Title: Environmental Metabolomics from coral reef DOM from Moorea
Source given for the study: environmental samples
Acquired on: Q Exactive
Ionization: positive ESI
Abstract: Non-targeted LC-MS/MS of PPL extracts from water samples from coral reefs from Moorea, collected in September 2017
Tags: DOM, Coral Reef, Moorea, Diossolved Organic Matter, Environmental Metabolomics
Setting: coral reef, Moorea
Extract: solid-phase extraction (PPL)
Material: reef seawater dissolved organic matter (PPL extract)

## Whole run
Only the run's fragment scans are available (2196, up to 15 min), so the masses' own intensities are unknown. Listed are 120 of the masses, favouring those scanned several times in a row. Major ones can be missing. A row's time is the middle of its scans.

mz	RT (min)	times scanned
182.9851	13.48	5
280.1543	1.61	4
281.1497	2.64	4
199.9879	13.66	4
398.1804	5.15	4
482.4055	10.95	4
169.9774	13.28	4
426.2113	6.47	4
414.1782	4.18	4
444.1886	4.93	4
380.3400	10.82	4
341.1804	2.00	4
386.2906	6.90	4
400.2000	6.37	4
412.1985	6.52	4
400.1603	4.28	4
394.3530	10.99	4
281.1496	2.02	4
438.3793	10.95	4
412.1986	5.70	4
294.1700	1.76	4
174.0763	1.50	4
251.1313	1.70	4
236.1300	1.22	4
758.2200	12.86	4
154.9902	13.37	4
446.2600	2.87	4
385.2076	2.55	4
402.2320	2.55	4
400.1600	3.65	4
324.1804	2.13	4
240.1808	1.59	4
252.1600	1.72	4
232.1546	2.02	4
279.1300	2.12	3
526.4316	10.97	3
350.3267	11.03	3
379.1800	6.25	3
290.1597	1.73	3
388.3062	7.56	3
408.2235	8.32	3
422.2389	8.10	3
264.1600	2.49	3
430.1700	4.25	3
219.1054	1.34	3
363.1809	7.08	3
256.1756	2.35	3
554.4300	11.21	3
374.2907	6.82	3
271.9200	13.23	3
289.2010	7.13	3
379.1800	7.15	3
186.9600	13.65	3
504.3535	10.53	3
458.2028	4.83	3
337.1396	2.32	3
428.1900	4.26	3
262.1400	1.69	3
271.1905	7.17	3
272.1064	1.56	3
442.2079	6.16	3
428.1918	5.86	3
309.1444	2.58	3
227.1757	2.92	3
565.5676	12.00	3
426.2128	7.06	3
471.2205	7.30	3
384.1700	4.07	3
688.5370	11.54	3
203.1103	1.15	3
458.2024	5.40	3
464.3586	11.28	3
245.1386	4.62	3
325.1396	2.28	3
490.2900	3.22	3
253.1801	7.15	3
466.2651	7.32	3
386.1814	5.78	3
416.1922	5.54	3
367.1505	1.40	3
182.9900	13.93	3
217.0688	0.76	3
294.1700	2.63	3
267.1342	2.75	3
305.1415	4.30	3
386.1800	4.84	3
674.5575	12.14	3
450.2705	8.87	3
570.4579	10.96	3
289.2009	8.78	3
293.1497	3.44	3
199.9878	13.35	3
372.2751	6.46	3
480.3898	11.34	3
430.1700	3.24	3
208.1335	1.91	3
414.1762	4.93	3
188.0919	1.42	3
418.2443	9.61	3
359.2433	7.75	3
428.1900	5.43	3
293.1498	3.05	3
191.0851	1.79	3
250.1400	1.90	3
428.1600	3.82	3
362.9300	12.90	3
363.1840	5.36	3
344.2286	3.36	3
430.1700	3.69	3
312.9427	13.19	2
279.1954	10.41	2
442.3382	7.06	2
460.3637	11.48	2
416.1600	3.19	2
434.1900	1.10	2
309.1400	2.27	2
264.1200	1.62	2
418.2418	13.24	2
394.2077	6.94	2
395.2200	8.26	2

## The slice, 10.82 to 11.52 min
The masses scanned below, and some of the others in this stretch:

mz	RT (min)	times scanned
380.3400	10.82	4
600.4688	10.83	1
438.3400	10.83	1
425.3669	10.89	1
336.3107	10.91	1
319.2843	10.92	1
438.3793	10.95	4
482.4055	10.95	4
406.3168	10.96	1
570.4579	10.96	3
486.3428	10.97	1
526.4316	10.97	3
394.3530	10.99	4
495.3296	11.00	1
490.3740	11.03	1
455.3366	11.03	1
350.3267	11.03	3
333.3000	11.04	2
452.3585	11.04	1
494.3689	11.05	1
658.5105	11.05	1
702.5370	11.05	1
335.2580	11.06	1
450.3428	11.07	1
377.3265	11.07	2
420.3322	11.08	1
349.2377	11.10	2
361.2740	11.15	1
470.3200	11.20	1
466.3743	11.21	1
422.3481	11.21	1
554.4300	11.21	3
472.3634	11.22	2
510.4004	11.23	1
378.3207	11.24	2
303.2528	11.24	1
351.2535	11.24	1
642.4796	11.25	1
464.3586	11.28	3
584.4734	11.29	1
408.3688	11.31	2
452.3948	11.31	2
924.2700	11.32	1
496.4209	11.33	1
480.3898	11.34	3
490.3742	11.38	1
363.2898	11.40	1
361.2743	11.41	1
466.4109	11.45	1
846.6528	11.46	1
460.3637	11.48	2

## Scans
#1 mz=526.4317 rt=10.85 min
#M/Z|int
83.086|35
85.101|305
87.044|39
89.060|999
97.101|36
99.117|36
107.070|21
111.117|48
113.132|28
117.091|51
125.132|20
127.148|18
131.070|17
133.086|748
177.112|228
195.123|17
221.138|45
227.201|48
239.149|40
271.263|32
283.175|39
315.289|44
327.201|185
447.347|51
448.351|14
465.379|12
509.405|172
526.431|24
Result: Likely formula C27H56O8 ([M+NH4]+, ion C27H60NO8+). Estimated probability 0.96.
Chance of each structure for C27H56O8 [M+NH4]+:
CCCCCCCCCCCCCOCCOCCOCCOCCOCCOCCOCCO (19%)
CCCCCCCCCCCC(C)OCCOCCOCCOCCOCCOCCOCCO (in silico) (10%)
something else (71%)
Peaks:
m/z 85.101 C6H13+
m/z 111.117 C8H15+
m/z 117.091 C6H13O2+
m/z 227.201 C14H27O2+
m/z 327.201 C14H31O8+
m/z 509.405 C27H57O8+ (NH3 lost)
m/z 526.431 precursor

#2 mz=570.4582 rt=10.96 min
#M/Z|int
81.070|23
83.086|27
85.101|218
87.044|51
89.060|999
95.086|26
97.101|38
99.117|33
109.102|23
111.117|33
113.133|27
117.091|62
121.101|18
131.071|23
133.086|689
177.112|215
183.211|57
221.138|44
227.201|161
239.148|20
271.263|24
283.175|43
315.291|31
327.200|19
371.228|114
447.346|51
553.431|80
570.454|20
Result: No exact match. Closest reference: Polidocanol, CCCCCCCCCCCCOCCOCCOCCOCCOCCOCCOCCOCCOCCO ([M+NH4]+ 600.4681), shifted by -30.0106 (-CH2O). 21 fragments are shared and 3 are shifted. Formula C29H60O9, [M+NH4]+. The scaffold is a hypothesis.
Peaks:
m/z 83.086 C6H11+
m/z 85.101 C6H13+
m/z 87.044 C4H7O2+
m/z 89.060 C4H9O2+
m/z 97.101 C7H13+
m/z 99.117 C7H15+
m/z 111.117 C8H15+
m/z 113.133 C8H17+
m/z 117.091 C6H13O2+
m/z 131.071 C6H11O3+
m/z 133.086 C6H13O3+
m/z 177.112 C8H17O4+
m/z 183.211 C13H27+
m/z 221.138 C10H21O5+
m/z 239.148 C10H23O6+
m/z 271.263 C17H35O2+
m/z 283.175 C12H27O7+
m/z 371.228 C16H35O9+
m/z 553.431 C29H61O9+ (NH3 lost)
m/z 570.454 precursor

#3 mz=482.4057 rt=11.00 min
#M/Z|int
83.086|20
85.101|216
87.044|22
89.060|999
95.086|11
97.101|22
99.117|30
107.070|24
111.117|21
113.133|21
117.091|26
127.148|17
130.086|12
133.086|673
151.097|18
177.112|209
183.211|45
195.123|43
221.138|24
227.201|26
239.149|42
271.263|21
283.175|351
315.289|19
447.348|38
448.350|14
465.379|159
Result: Likely formula C25H52O7 ([M+NH4]+, ion C25H56NO7+). Estimated probability 0.99. Likely class: Organooxygen compounds.
Peaks:
m/z 85.101 C6H13+
m/z 183.211 C13H27+
m/z 195.123 C8H19O5+
m/z 239.149 C10H23O6+
m/z 283.175 C12H27O7+
m/z 465.379 C25H53O7+ (NH3 lost)

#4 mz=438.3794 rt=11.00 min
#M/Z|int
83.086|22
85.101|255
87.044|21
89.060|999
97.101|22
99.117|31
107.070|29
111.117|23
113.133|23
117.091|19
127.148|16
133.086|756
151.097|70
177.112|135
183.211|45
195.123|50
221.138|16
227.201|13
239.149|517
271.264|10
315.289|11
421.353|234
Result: Likely formula C23H48O6 ([M+NH4]+, ion C23H52NO6+). Estimated probability 0.99. Likely class: Organooxygen compounds.
Peaks:
m/z 85.101 C6H13+
m/z 151.097 C6H15O4+
m/z 183.211 C13H27+
m/z 195.123 C8H19O5+
m/z 239.149 C10H23O6+
m/z 421.353 C23H49O6+ (NH3 lost)

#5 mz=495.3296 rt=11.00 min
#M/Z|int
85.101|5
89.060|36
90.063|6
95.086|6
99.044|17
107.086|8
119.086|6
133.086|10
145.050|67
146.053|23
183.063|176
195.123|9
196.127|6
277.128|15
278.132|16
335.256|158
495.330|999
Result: Likely formula C26H48O7 ([M+Na]+, ion C26H48NaO7+). Estimated probability 0.92.
Peaks:
m/z 99.044 C5H7O2+
m/z 107.086 C8H11+
m/z 145.050 C6H9O4+
m/z 183.063 C7H12NaO4+
m/z 195.123 C8H19O5+
m/z 277.128 C12H21O7+
m/z 335.256 C19H36NaO3+
m/z 495.330 precursor

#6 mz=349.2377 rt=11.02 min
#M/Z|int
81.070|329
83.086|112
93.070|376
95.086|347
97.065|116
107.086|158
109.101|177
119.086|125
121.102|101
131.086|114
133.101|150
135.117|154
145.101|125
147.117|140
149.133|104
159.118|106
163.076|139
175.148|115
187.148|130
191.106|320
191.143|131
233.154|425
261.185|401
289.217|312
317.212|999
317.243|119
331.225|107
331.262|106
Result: Ion formula C21H33O4+; adduct and structure open. Estimated probability 0.99.
Peaks:
m/z 81.070 C6H9+
m/z 83.086 C6H11+
m/z 93.070 C7H9+
m/z 95.086 C7H11+
m/z 97.065 C6H9O+
m/z 107.086 C8H11+
m/z 109.101 C8H13+
m/z 119.086 C9H11+
m/z 121.102 C9H13+
m/z 131.086 C10H11+
m/z 133.101 C10H13+
m/z 135.117 C10H15+
m/z 145.101 C11H13+
m/z 147.117 C11H15+
m/z 149.133 C11H17+
m/z 159.118 C12H15+
m/z 163.076 C10H11O2+
m/z 175.148 C13H19+
m/z 187.148 C14H19+
m/z 191.106 C12H15O2+
m/z 191.143 C13H19O+
m/z 233.154 C15H21O2+
m/z 261.185 C17H25O2+ (C4H8O2 lost)
m/z 289.217 C19H29O2+ (C2H4O2 lost)
m/z 317.212 C20H29O3+ (CH4O lost)

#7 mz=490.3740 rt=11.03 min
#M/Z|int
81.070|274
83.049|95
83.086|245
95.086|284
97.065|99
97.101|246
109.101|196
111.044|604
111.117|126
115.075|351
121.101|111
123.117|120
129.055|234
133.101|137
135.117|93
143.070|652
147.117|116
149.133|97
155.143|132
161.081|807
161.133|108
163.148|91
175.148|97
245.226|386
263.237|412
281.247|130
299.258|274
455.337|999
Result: Appears at about the same time as scan 5, and together they fit one molecule, C26H48O7, as [M+Na]+ there and [M+NH4]+ here. Tentatively CCCCCCCCC(O)C(CCCCCCCC(=O)OCC)OC(=O)CCCCC(=O)O or a related isomer (C26H48O7, [M+NH4]+). Estimated probability 0.50.
Peaks:
m/z 81.070 C6H9+
m/z 83.049 C5H7O+
m/z 83.086 C6H11+
m/z 95.086 C7H11+
m/z 97.065 C6H9O+
m/z 97.101 C7H13+
m/z 109.101 C8H13+
m/z 111.044 C6H7O2+
m/z 111.117 C8H15+
m/z 115.075 C6H11O2+
m/z 121.101 C9H13+
m/z 123.117 C9H15+
m/z 129.055 C6H9O3+
m/z 133.101 C10H13+
m/z 135.117 C10H15+
m/z 143.070 C7H11O3+
m/z 147.117 C11H15+
m/z 149.133 C11H17+
m/z 155.143 C10H19O+
m/z 161.081 C7H13O4+
m/z 161.133 C12H17+
m/z 163.148 C12H19+
m/z 175.148 C13H19+
m/z 245.226 C18H29+
m/z 263.237 C18H31O+
m/z 281.247 C18H33O2+
m/z 299.258 C18H35O3+
m/z 455.337 C26H47O6+ (H2O + NH3 lost)

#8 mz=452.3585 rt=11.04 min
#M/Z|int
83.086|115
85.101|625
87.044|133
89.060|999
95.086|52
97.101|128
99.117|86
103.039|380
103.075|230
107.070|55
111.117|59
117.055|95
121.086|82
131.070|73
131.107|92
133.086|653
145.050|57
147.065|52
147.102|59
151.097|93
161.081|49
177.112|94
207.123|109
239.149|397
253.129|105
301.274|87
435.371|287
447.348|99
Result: Likely formula C23H46O7 ([M+NH4]+, ion C23H50NO7+). Estimated probability 0.96.
Peaks:
m/z 83.086 C6H11+
m/z 85.101 C6H13+
m/z 87.044 C4H7O2+
m/z 89.060 C4H9O2+
m/z 95.086 C7H11+
m/z 97.101 C7H13+
m/z 99.117 C7H15+
m/z 103.039 C4H7O3+
m/z 103.075 C5H11O2+
m/z 107.070 C4H11O3+
m/z 111.117 C8H15+
m/z 117.055 C5H9O3+
m/z 121.086 C5H13O3+
m/z 131.070 C6H11O3+
m/z 131.107 C7H15O2+
m/z 133.086 C6H13O3+
m/z 145.050 C6H9O4+
m/z 147.065 C6H11O4+
m/z 147.102 C7H15O3+
m/z 151.097 C6H15O4+
m/z 161.081 C7H13O4+
m/z 177.112 C8H17O4+
m/z 207.123 C9H19O5+
m/z 239.149 C10H23O6+
m/z 253.129 C10H21O7+
m/z 301.274 C18H37O3+

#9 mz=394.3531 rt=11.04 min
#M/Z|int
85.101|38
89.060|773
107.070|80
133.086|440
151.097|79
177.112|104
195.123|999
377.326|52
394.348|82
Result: Likely formula C21H44O5 ([M+NH4]+, ion C21H48NO5+). Estimated probability 0.98. Likely class: Organooxygen compounds.
Chance of each structure for C21H44O5 [M+NH4]+:
2-[2-[2-(2-tridecoxyethoxy)ethoxy]ethoxy]ethanol, CCCCCCCCCCCCCOCCOCCOCCOCCO (13%)
2-[2-[2-(2-tridecan-7-yloxyethoxy)ethoxy]ethoxy]ethanol, CCCCCCC(CCCCCC)OCCOCCOCCOCCO (6%)
CCCCCCCCCCCC(C)OCCOCCOCCOCCO (in silico) (4%)
something else (77%)
Peaks:
m/z 107.070 C4H11O3+
m/z 151.097 C6H15O4+
m/z 195.123 C8H19O5+
m/z 377.326 C21H45O5+ (NH3 lost)

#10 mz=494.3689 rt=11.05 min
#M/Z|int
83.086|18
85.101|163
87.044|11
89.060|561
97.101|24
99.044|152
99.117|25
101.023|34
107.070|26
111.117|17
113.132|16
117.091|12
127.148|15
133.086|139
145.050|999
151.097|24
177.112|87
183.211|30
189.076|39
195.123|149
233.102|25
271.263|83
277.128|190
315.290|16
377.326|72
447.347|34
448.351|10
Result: Likely formula C25H48O8 ([M+NH4]+, ion C25H52NO8+). Estimated probability 1.00.
Chance of each structure for C25H48O8 [M+NH4]+:
CCCCCCCCCCCCCOCCOCCOCCOCCOC(=O)CCC(=O)O (in silico) (22%)
something else (78%)
Peaks:
m/z 85.101 C6H13+
m/z 89.060 C4H9O2+
m/z 99.044 C5H7O2+
m/z 133.086 C6H13O3+
m/z 145.050 C6H9O4+
m/z 177.112 C8H17O4+
m/z 195.123 C8H19O5+
m/z 271.263 C17H35O2+
m/z 377.326 C21H45O5+

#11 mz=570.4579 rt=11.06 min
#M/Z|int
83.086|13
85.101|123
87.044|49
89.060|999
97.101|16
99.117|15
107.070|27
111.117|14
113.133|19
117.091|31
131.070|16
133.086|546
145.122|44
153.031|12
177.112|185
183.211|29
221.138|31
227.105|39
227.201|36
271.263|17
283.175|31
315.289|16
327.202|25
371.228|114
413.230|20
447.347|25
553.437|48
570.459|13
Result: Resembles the [M+NH4]+ spectrum of Polidocanol (CCCCCCCCCCCCOCCOCCOCCOCCOCCOCCOCCOCCOCCO, m/z 600.4681); the precursor differs by -CH2O. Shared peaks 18, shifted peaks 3. Likely C29H60O9, observed as [M+NH4]+. Treat the relationship as a lead only.
Peaks:
m/z 83.086 C6H11+
m/z 85.101 C6H13+
m/z 87.044 C4H7O2+
m/z 89.060 C4H9O2+
m/z 97.101 C7H13+
m/z 99.117 C7H15+
m/z 107.070 C4H11O3+
m/z 111.117 C8H15+
m/z 113.133 C8H17+
m/z 117.091 C6H13O2+
m/z 131.070 C6H11O3+
m/z 133.086 C6H13O3+
m/z 177.112 C8H17O4+
m/z 183.211 C13H27+
m/z 221.138 C10H21O5+
m/z 271.263 C17H35O2+
m/z 283.175 C12H27O7+
m/z 327.202 C14H31O8+
m/z 371.228 C16H35O9+
m/z 570.459 precursor

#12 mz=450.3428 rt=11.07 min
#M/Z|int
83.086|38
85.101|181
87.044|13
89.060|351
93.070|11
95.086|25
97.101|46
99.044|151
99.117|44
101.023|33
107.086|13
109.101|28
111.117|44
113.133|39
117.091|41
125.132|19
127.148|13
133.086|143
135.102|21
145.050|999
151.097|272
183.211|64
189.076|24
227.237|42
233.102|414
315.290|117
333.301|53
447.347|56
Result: Likely formula C23H44O7 ([M+NH4]+, ion C23H48NO7+). Estimated probability 1.00.
Chance of each structure for C23H44O7 [M+NH4]+:
CCCCCCCCCCCCCOCCOCCOCCOC(=O)CCC(=O)O (in silico) (21%)
something else (79%)
Peaks:
m/z 85.101 C6H13+
m/z 89.060 C4H9O2+
m/z 97.101 C7H13+
m/z 99.044 C5H7O2+
m/z 99.117 C7H15+
m/z 111.117 C8H15+
m/z 117.091 C6H13O2+
m/z 133.086 C6H13O3+
m/z 145.050 C6H9O4+
m/z 151.097 C6H15O4+
m/z 183.211 C13H27+
m/z 227.237 C15H31O+
m/z 233.102 C10H17O6+
m/z 315.290 C19H39O3+
m/z 333.301 C19H41O4+

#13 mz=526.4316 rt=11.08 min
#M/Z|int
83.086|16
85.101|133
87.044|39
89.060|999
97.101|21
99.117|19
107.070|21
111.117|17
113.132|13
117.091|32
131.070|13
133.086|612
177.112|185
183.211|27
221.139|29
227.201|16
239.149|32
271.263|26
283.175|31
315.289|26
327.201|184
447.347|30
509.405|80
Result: Likely formula C27H56O8 ([M+NH4]+, ion C27H60NO8+). Estimated probability 0.98. Likely class: Organooxygen compounds.
Chance of each structure for C27H56O8 [M+NH4]+:
CCCCCCCCCCCCCOCCOCCOCCOCCOCCOCCOCCO (19%)
CCCCCCCCCCCC(C)OCCOCCOCCOCCOCCOCCOCCO (in silico) (10%)
something else (71%)
Peaks:
m/z 85.101 C6H13+
m/z 327.201 C14H31O8+
m/z 509.405 C27H57O8+ (NH3 lost)

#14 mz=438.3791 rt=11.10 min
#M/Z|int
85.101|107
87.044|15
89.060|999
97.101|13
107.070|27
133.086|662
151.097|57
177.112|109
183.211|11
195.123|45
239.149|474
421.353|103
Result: Likely formula C23H48O6 ([M+NH4]+, ion C23H52NO6+). Estimated probability 0.94. Likely class: Organooxygen compounds.
Chance of each structure for C23H48O6 [M+NH4]+:
2-[2-[2-[2-(2-tridecoxyethoxy)ethoxy]ethoxy]ethoxy]ethanol, CCCCCCCCCCCCCOCCOCCOCCOCCOCCO (22%)
CCCCCCCCCCCC(C)OCCOCCOCCOCCOCCO (in silico) (5%)
something else (73%)
Peaks:
m/z 85.101 C6H13+
m/z 151.097 C6H15O4+
m/z 195.123 C8H19O5+
m/z 239.149 C10H23O6+
m/z 421.353 C23H49O6+ (NH3 lost)

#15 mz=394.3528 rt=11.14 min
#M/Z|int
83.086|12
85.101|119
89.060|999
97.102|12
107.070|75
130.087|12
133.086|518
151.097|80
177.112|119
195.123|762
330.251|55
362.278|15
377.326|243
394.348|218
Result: Likely formula C21H44O5 ([M+NH4]+, ion C21H48NO5+). Estimated probability 0.97. Likely class: Organooxygen compounds.
Chance of each structure for C21H44O5 [M+NH4]+:
2-[2-[2-(2-tridecoxyethoxy)ethoxy]ethoxy]ethanol, CCCCCCCCCCCCCOCCOCCOCCOCCO (13%)
2-[2-[2-(2-tridecan-7-yloxyethoxy)ethoxy]ethoxy]ethanol, CCCCCCC(CCCCCC)OCCOCCOCCOCCO (6%)
CCCCCCCCCCCC(C)OCCOCCOCCOCCO (in silico) (4%)
something else (77%)
Peaks:
m/z 85.101 C6H13+
m/z 107.070 C4H11O3+
m/z 151.097 C6H15O4+
m/z 195.123 C8H19O5+
m/z 377.326 C21H45O5+ (NH3 lost)

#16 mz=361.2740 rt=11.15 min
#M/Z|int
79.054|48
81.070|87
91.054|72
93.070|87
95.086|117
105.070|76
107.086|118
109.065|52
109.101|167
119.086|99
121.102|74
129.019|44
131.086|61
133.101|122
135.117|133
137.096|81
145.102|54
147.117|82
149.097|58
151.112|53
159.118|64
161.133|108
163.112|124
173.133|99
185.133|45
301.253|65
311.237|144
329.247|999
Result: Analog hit: Butaprost | CCCC1(C(O)CC=CC2C(O)CC(=O)C2CCCCCCC(=O)OC)CCC1 | [M+H-2H2O]+ | delta -12.0000 | -C. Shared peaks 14, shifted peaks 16. Ion formula C23H37O3+. The scaffold is a hypothesis.
Peaks:
m/z 79.054 C6H7+
m/z 81.070 C6H9+
m/z 91.054 C7H7+
m/z 93.070 C7H9+
m/z 95.086 C7H11+
m/z 105.070 C8H9+
m/z 107.086 C8H11+
m/z 109.065 C7H9O+
m/z 109.101 C8H13+
m/z 119.086 C9H11+
m/z 121.102 C9H13+
m/z 131.086 C10H11+
m/z 133.101 C10H13+
m/z 135.117 C10H15+
m/z 145.102 C11H13+
m/z 147.117 C11H15+
m/z 159.118 C12H15+
m/z 161.133 C12H17+
m/z 173.133 C13H17+
m/z 185.133 C14H17+
m/z 301.253 C21H33O+ (C2H4O2 lost)
m/z 311.237 C22H31O+
m/z 329.247 C22H33O2+ (CH4O lost)

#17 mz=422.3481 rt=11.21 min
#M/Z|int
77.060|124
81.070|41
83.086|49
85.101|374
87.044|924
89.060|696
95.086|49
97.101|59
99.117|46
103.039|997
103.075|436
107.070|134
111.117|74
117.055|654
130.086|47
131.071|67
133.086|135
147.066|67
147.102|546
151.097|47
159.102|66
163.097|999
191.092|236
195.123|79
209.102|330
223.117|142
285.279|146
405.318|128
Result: Likely formula C22H44O6 ([M+NH4]+, ion C22H48NO6+). Estimated probability 0.98.
Chance of each structure for C22H44O6 [M+NH4]+:
2-[2-[2-(2-tetradecoxyethoxy)ethoxy]ethoxy]acetic acid, CCCCCCCCCCCCCCOCCOCCOCCOCC(=O)O (18%)
something else (82%)
Peaks:
m/z 77.060 C3H9O2+
m/z 81.070 C6H9+
m/z 83.086 C6H11+
m/z 85.101 C6H13+
m/z 87.044 C4H7O2+
m/z 95.086 C7H11+
m/z 97.101 C7H13+
m/z 99.117 C7H15+
m/z 103.039 C4H7O3+
m/z 103.075 C5H11O2+
m/z 107.070 C4H11O3+
m/z 111.117 C8H15+
m/z 117.055 C5H9O3+
m/z 131.071 C6H11O3+
m/z 147.066 C6H11O4+
m/z 147.102 C7H15O3+
m/z 151.097 C6H15O4+
m/z 159.102 C8H15O3+
m/z 163.097 C7H15O4+
m/z 191.092 C8H15O5+
m/z 195.123 C8H19O5+
m/z 209.102 C8H17O6+
m/z 223.117 C9H19O6+
m/z 285.279 C18H37O2+

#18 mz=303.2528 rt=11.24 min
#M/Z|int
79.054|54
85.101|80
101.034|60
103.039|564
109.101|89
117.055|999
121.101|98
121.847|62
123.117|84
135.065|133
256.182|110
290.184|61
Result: Likely formula C17H34O4 ([M+H]+, ion C17H35O4+). Estimated probability 0.95.
Peaks:
m/z 79.054 C6H7+
m/z 85.101 C6H13+
m/z 103.039 C4H7O3+
m/z 109.101 C8H13+
m/z 117.055 C5H9O3+
m/z 121.101 C9H13+
m/z 123.117 C9H15+
m/z 135.065 C5H11O4+

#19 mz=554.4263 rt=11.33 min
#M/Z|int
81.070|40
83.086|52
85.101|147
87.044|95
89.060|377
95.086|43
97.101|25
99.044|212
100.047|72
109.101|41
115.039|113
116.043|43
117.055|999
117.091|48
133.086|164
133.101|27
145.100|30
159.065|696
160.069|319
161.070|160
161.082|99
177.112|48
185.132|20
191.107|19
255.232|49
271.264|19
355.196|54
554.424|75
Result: Likely formula C28H56O9 ([M+NH4]+, ion C28H60NO9+). Estimated probability 0.98. Likely class: Carboxylic acids and derivatives.
Chance of each structure for C28H56O9 [M+NH4]+:
CCCCCCCCCCCCCOCCOCCOCCOCCOCCOCCOCC(=O)OC (29%)
CCCCCCCCCCCCCOCCOCCOCCOCCOCCOCCOCCC(=O)O (19%)
something else (52%)
Peaks:
m/z 81.070 C6H9+
m/z 83.086 C6H11+
m/z 85.101 C6H13+
m/z 87.044 C4H7O2+
m/z 89.060 C4H9O2+
m/z 95.086 C7H11+
m/z 99.044 C5H7O2+
m/z 109.101 C8H13+
m/z 115.039 C5H7O3+
m/z 117.055 C5H9O3+
m/z 117.091 C6H13O2+
m/z 133.086 C6H13O3+
m/z 159.065 C7H11O4+
m/z 161.082 C7H13O4+
m/z 177.112 C8H17O4+
m/z 255.232 C16H31O2+
m/z 355.196 C15H31O9+
m/z 554.424 precursor

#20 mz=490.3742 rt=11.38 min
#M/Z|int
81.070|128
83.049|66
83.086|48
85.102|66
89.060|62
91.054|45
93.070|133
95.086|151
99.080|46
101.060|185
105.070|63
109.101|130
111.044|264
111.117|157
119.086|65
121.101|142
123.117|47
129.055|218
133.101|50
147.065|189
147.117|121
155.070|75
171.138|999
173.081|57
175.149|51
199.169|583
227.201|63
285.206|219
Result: Likely formula C26H48O7 ([M+NH4]+, ion C26H52NO7+). Estimated probability 0.94. Likely class: Fatty Acyls.
Peaks:
m/z 81.070 C6H9+
m/z 83.049 C5H7O+
m/z 83.086 C6H11+
m/z 85.102 C6H13+
m/z 91.054 C7H7+
m/z 93.070 C7H9+
m/z 95.086 C7H11+
m/z 99.080 C6H11O+
m/z 101.060 C5H9O2+
m/z 105.070 C8H9+
m/z 109.101 C8H13+
m/z 111.044 C6H7O2+
m/z 111.117 C8H15+
m/z 119.086 C9H11+
m/z 121.101 C9H13+
m/z 123.117 C9H15+
m/z 129.055 C6H9O3+
m/z 133.101 C10H13+
m/z 147.065 C6H11O4+
m/z 147.117 C11H15+
m/z 155.070 C8H11O3+
m/z 171.138 C10H19O2+
m/z 173.081 C8H13O4+
m/z 175.149 C13H19+
m/z 199.169 C12H23O2+
m/z 227.201 C14H27O2+
m/z 285.206 C16H29O4+

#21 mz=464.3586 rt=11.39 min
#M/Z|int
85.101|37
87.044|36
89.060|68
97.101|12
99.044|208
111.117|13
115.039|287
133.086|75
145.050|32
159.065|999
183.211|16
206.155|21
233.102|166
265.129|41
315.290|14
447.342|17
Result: Likely formula C24H46O7 ([M+NH4]+, ion C24H50NO7+). Estimated probability 0.77.
Peaks:
m/z 99.044 C5H7O2+
m/z 115.039 C5H7O3+
m/z 159.065 C7H11O4+
m/z 233.102 C10H17O6+
m/z 265.129 C11H21O7+

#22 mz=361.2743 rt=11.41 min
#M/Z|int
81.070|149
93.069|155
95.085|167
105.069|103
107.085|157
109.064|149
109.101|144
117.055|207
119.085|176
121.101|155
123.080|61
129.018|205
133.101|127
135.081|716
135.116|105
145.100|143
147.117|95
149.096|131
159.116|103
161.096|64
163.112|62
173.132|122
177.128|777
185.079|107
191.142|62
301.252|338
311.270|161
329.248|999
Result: Ion formula C23H37O3+; adduct and structure open. Estimated probability 1.00. Likely class: Fatty Acyls.
Peaks:
m/z 81.070 C6H9+
m/z 93.069 C7H9+
m/z 95.085 C7H11+
m/z 105.069 C8H9+
m/z 107.085 C8H11+
m/z 109.064 C7H9O+
m/z 109.101 C8H13+
m/z 117.055 C5H9O3+
m/z 119.085 C9H11+
m/z 121.101 C9H13+
m/z 123.080 C8H11O+
m/z 133.101 C10H13+
m/z 135.081 C9H11O+
m/z 135.116 C10H15+
m/z 145.100 C11H13+
m/z 147.117 C11H15+
m/z 149.096 C10H13O+
m/z 159.116 C12H15+
m/z 161.096 C11H13O+
m/z 163.112 C11H15O+
m/z 173.132 C13H17+
m/z 177.128 C12H17O+
m/z 191.142 C13H19O+
m/z 329.248 C22H33O2+ (CH4O lost)

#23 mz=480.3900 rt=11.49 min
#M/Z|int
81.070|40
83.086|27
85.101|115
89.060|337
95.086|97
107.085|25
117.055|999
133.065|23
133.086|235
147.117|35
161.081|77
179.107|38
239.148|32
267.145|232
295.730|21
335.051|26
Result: Likely formula C25H50O7 ([M+NH4]+, ion C25H54NO7+). Estimated probability 0.97. Likely class: Carboxylic acids and derivatives.
Chance of each structure for C25H50O7 [M+NH4]+:
CCCCCCCCCCCCCCOCCOCCOCCOCCOCC(=O)OC (in silico) (22%)
something else (78%)
Peaks:
m/z 81.070 C6H9+
m/z 85.101 C6H13+
m/z 95.086 C7H11+
m/z 117.055 C5H9O3+
m/z 161.081 C7H13O4+
m/z 267.145 C11H23O7+

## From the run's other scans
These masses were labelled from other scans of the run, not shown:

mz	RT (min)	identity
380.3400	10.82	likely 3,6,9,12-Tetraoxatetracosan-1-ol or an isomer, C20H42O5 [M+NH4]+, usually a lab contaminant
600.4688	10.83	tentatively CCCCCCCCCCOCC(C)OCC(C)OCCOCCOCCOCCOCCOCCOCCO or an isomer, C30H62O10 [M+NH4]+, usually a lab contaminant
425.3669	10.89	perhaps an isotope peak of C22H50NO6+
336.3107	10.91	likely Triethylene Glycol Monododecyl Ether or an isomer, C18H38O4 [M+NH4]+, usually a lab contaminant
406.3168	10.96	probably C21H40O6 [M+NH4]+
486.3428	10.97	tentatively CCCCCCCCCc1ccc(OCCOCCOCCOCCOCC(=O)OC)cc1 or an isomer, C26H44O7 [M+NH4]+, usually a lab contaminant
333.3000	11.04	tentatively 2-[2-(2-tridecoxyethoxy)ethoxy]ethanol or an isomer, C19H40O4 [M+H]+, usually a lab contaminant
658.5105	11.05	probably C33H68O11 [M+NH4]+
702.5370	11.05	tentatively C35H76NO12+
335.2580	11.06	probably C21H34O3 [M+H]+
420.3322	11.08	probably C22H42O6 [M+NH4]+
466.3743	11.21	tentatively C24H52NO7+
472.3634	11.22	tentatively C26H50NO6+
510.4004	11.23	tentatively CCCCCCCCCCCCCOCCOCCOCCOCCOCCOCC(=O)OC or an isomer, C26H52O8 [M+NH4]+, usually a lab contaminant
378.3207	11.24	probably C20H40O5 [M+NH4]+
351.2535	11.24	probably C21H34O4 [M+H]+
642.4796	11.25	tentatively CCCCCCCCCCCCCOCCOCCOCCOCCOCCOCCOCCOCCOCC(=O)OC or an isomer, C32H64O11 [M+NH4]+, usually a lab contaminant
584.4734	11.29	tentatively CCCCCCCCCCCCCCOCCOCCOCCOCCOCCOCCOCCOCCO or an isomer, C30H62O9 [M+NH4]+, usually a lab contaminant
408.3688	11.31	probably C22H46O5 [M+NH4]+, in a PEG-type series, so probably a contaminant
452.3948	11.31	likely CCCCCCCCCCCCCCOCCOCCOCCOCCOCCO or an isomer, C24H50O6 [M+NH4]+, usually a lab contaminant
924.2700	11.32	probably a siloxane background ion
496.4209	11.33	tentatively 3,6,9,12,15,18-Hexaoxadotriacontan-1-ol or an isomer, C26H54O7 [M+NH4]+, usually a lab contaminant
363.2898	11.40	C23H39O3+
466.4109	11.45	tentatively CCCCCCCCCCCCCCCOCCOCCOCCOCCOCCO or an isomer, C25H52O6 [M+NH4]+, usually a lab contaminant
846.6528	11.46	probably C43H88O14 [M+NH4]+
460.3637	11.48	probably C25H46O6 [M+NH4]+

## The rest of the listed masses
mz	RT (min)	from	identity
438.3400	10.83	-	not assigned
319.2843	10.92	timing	probably [M+H]+ of the molecule that gives 336.3107 (likely Triethylene Glycol Monododecyl Ether or an isomer), usually a lab contaminant
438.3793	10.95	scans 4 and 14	probably C23H48O6 [M+NH4]+, in a PEG-type series, so probably a contaminant
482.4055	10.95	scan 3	probably C25H52O7 [M+NH4]+, in a PEG-type series, so probably a contaminant
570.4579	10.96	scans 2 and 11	probably C29H60O9 [M+NH4]+, in a PEG-type series, so probably a contaminant
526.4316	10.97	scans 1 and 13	probably C27H56O8 [M+NH4]+, in a PEG-type series, so probably a contaminant
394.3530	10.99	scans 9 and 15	probably C21H44O5 [M+NH4]+, in a PEG-type series, so probably a contaminant
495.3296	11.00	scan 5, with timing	probably [M+Na]+ of the molecule that gives 490.3740 (C26H48O7)
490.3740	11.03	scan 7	tentatively CCCCCCCCC(O)C(CCCCCCCC(=O)OCC)OC(=O)CCCCC(=O)O or an isomer, C26H48O7 [M+NH4]+
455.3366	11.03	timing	probably [M+H-H2O]+ of the molecule that gives 490.3740 (C26H48O7)
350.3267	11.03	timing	probably [M+NH4]+ of the molecule that gives 333.3000 (tentatively 2-[2-(2-tridecoxyethoxy)ethoxy]ethanol or an isomer), usually a lab contaminant
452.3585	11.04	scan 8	probably C23H46O7 [M+NH4]+, in a PEG-type series, so probably a contaminant
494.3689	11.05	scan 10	probably C25H48O8 [M+NH4]+
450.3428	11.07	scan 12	probably C23H44O7 [M+NH4]+
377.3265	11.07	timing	probably [M+H]+ of the molecule that gives 394.3530 (C21H44O5), in a PEG-type series, so probably a contaminant
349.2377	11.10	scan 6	C21H33O4+
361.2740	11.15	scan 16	C23H37O3+
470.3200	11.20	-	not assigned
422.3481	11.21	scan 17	probably C22H44O6 [M+NH4]+
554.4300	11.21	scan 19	probably C28H56O9 [M+NH4]+
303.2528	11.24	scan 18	probably C17H34O4 [M+H]+
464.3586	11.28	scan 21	probably C24H46O7 [M+NH4]+
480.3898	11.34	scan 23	probably C25H50O7 [M+NH4]+
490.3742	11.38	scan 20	probably C26H48O7 [M+NH4]+
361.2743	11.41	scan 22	C23H37O3+

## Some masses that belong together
- At 10.91 min, 2 masses probably come from one molecule, likely Triethylene Glycol Monododecyl Ether or an isomer (C18H38O4), usually a lab contaminant: 336.3107 [M+NH4]+ and 319.2843 [M+H]+.
- At 10.99 min, 2 masses probably come from one molecule, C21H44O5, in a PEG-type series, so probably a contaminant: 394.3530 [M+NH4]+ and 377.3265 [M+H]+.
- At 11.03 min, 3 masses probably come from one molecule, tentatively CCCCCCCCC(O)C(CCCCCCCC(=O)OCC)OC(=O)CCCCC(=O)O or an isomer (C26H48O7): 490.3740 [M+NH4]+, 495.3296 [M+Na]+ and 455.3366 [M+H-H2O]+.
- At 11.04 min, 2 masses probably come from one molecule, tentatively 2-[2-(2-tridecoxyethoxy)ethoxy]ethanol or an isomer (C19H40O4), usually a lab contaminant: 333.3000 [M+H]+ and 350.3267 [M+NH4]+.